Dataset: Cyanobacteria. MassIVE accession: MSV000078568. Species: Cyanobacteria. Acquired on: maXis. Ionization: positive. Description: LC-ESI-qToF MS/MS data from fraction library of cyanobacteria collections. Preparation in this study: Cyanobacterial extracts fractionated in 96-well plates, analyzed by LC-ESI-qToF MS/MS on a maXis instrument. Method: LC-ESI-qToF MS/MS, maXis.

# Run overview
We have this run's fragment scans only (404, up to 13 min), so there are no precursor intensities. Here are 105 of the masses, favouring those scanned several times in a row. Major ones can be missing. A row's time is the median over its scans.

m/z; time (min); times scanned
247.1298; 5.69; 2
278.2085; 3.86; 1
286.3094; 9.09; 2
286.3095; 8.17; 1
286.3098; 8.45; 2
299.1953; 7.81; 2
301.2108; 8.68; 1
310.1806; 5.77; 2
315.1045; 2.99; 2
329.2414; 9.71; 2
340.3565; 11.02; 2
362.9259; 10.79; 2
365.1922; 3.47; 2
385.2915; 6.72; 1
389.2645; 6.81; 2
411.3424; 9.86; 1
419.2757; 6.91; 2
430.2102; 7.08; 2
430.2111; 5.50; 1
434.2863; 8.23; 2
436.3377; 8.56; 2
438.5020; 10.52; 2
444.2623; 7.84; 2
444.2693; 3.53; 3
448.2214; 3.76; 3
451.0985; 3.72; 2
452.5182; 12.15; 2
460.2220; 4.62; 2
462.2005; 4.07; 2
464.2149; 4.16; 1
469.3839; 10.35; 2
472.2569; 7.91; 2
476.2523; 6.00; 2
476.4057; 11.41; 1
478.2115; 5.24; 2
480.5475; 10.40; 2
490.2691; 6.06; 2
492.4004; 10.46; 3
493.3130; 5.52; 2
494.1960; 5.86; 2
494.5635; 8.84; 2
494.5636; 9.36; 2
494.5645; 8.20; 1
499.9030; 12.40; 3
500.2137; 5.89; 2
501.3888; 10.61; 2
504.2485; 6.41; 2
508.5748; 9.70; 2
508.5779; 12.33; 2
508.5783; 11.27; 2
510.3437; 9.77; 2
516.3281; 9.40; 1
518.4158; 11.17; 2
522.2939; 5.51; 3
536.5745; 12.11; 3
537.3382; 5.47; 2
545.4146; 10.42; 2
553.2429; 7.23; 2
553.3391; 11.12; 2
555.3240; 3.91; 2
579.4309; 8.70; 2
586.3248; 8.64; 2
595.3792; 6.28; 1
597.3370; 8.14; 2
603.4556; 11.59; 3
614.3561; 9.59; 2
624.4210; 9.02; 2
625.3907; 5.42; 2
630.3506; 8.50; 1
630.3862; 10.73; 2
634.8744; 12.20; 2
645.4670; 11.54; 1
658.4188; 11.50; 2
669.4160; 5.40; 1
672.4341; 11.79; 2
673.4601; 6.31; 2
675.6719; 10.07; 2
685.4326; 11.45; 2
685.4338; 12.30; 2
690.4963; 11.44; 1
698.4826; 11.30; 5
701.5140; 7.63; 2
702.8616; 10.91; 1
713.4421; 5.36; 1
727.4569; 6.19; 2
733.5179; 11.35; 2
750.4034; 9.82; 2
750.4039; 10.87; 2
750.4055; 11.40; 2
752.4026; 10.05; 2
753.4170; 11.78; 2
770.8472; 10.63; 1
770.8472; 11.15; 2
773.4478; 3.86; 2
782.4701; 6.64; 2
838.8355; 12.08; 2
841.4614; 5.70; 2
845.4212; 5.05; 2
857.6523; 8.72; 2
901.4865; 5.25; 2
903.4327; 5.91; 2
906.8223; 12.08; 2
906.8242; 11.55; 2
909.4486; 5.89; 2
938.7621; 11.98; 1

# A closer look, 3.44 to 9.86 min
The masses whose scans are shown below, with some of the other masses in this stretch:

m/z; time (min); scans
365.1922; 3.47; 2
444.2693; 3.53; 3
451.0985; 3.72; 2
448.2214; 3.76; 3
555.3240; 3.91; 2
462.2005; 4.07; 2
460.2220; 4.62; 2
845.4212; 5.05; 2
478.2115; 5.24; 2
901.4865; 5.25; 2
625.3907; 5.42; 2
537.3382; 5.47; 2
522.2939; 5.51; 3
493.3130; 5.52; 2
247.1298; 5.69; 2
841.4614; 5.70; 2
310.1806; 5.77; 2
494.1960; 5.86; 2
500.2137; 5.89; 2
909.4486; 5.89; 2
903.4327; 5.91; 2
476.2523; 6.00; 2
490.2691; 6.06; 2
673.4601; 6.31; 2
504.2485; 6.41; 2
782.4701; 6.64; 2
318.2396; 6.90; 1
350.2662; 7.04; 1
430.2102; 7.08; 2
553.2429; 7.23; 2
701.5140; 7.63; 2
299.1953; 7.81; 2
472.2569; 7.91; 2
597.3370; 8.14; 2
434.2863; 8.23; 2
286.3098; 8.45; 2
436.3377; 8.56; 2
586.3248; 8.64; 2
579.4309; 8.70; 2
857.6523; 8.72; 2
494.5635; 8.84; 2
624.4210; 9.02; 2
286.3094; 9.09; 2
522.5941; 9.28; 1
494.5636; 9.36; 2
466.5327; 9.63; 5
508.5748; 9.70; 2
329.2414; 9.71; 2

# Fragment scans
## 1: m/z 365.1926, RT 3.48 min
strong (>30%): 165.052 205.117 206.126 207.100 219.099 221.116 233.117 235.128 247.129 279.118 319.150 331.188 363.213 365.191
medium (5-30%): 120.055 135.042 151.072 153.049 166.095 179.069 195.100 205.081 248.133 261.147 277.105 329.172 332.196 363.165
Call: Tentative composition C18H30NaO6+. This scan alone may not settle the call. Estimated probability 0.62.

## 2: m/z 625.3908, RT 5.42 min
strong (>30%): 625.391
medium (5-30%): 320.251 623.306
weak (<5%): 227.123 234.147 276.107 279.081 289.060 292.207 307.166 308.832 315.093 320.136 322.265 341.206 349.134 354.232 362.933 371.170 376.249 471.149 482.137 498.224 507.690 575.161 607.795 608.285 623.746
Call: Tentative composition C32H58NaO10+. Another ion of the same compound would help confirm this.

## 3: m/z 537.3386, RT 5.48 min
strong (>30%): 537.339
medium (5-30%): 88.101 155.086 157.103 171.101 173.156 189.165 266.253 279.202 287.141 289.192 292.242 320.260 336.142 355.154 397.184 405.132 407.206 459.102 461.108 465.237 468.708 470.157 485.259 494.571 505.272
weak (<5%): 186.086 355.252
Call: Tentative composition C28H50NaO8+. This scan alone may not settle the call.

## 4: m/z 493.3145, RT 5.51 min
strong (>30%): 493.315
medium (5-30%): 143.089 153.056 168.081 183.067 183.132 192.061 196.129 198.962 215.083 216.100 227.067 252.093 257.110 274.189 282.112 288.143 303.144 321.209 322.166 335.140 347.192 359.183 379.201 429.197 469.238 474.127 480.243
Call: The ion is C26H46NaO7+. Another ion of the same compound would help confirm this.

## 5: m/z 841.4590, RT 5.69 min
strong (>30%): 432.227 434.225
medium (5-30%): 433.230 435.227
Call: Tentative composition C46H72Cl2N2NaO6+. Another ion of the same compound would help confirm this. Estimated probability 0.61.

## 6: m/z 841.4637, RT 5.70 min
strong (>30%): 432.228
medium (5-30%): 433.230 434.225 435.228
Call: Tentative composition C46H72Cl2N2NaO6+. Another ion of the same compound would help confirm this. Estimated probability 0.60.

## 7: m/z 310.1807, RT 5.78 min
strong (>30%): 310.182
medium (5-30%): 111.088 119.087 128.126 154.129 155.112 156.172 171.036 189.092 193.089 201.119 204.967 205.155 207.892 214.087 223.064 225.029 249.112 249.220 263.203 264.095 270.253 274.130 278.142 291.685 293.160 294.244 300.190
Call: Tentative composition C20H24NO2+.

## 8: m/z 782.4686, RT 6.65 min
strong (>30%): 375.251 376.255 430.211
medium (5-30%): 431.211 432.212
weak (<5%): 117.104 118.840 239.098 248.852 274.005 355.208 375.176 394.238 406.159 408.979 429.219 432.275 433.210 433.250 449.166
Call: Tentative composition C41H68NO13+. Estimated probability 0.56.

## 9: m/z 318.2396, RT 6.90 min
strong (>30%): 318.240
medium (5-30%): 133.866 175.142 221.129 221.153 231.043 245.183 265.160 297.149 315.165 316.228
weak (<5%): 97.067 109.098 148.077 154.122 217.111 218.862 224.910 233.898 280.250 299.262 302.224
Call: Tentative composition C18H33NNaO2+. Another ion of the same compound would help confirm this.

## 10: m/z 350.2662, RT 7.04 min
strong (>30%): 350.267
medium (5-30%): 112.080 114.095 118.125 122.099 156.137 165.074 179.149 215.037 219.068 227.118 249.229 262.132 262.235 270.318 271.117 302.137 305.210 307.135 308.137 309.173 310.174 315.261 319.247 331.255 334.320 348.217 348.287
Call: Tentative composition C21H36NO3+. This scan alone may not settle the call.

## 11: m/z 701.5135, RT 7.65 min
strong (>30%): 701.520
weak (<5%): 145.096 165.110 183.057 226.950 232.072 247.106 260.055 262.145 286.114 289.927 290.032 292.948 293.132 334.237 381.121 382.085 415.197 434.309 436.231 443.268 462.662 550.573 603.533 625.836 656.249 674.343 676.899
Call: A weak lead: PA 36:2, C39H73O8P, [M+H]+.

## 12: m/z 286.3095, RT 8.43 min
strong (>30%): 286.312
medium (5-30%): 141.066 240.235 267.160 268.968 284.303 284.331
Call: Tentative composition C18H40NO+. This scan alone may not settle the call.

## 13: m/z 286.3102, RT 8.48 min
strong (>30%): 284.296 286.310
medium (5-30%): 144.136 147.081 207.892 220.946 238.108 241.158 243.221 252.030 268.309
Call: Tentative composition C18H40NO+.

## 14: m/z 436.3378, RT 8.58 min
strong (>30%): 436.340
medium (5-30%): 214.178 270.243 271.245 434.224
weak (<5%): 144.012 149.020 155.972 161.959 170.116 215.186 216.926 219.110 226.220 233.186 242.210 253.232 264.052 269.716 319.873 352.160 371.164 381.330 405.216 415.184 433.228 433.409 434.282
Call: Tentative composition C24H47NNaO4+. Another ion of the same compound would help confirm this. Estimated probability 0.77.

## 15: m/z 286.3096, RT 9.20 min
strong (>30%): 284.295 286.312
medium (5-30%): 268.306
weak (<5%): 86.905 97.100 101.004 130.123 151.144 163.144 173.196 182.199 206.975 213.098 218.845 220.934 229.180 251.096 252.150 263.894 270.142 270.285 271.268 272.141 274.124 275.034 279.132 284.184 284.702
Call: The ion is C18H40NO+. This scan alone may not settle the call.

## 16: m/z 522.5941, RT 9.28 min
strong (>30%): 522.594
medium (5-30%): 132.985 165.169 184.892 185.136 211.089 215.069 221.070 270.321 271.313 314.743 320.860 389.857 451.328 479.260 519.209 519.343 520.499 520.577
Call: Tentative composition C36H76N+. This scan alone may not settle the call.

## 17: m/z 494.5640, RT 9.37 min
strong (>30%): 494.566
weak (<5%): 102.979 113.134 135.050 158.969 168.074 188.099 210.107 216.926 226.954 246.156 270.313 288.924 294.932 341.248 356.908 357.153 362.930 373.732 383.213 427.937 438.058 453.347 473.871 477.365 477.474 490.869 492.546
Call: Tentative composition C34H72N+. This scan alone may not settle the call.

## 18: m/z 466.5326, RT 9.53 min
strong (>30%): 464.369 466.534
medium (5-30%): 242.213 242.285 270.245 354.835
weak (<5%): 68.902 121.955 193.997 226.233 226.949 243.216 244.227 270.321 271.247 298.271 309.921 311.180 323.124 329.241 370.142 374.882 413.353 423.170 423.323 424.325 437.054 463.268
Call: Tentative composition C32H68N+. This scan alone may not settle the call.

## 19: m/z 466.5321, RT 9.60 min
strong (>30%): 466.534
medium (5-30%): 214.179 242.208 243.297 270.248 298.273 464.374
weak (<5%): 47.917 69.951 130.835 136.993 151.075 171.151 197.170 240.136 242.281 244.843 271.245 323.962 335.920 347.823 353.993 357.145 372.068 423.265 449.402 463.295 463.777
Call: Tentative composition C32H68N+. This scan alone may not settle the call.

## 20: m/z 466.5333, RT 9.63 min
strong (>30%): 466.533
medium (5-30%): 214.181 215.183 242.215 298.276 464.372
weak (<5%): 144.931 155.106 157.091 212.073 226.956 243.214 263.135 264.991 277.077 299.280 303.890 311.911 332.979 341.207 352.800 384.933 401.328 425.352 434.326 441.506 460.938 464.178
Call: Tentative composition C32H68N+. This scan alone may not settle the call.

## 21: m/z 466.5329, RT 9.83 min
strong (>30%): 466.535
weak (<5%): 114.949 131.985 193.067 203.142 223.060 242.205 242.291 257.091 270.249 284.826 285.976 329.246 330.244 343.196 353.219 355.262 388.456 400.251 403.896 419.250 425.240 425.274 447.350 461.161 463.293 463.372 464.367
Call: Tentative composition C32H68N+. This scan alone may not settle the call.

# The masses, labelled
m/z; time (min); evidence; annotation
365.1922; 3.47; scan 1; tentatively C18H30NaO6+
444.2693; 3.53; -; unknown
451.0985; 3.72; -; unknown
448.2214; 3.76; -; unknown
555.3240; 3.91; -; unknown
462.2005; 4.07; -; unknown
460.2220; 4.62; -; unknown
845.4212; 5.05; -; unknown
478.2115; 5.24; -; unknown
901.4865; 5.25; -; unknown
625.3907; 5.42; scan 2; tentatively C32H58NaO10+, in a PEG-type series, so probably a contaminant
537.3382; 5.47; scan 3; tentatively C28H50NaO8+, in a PEG-type series, so probably a contaminant
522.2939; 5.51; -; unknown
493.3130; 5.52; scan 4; probably C26H46NaO7+, in a PEG-type series, so probably a contaminant
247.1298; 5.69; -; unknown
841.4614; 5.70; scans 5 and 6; tentatively C46H72Cl2N2NaO6+
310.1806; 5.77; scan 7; tentatively C20H24NO2+
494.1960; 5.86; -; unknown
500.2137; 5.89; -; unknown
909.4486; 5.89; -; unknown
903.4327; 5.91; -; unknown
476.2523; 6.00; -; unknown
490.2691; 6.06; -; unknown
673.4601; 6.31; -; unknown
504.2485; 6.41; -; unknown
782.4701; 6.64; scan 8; tentatively C41H68NO13+
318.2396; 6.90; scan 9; tentatively C18H33NNaO2+
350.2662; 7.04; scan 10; tentatively C21H36NO3+
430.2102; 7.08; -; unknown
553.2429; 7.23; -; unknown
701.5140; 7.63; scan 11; tentatively PA 36:2, C39H73O8P [M+H]+
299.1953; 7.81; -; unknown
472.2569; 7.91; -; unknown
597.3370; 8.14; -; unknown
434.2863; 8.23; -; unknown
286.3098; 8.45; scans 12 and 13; tentatively C18H40NO+
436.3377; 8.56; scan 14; tentatively C24H47NNaO4+
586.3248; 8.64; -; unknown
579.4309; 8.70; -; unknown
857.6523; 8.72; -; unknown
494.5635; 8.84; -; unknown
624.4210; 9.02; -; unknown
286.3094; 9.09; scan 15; probably C18H40NO+
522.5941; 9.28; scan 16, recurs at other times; tentatively C36H76N+ (perhaps background, or a peak's tail)
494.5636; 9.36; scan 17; tentatively C34H72N+
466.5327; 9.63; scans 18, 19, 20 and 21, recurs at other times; tentatively C32H68N+ (perhaps background, or a peak's tail)
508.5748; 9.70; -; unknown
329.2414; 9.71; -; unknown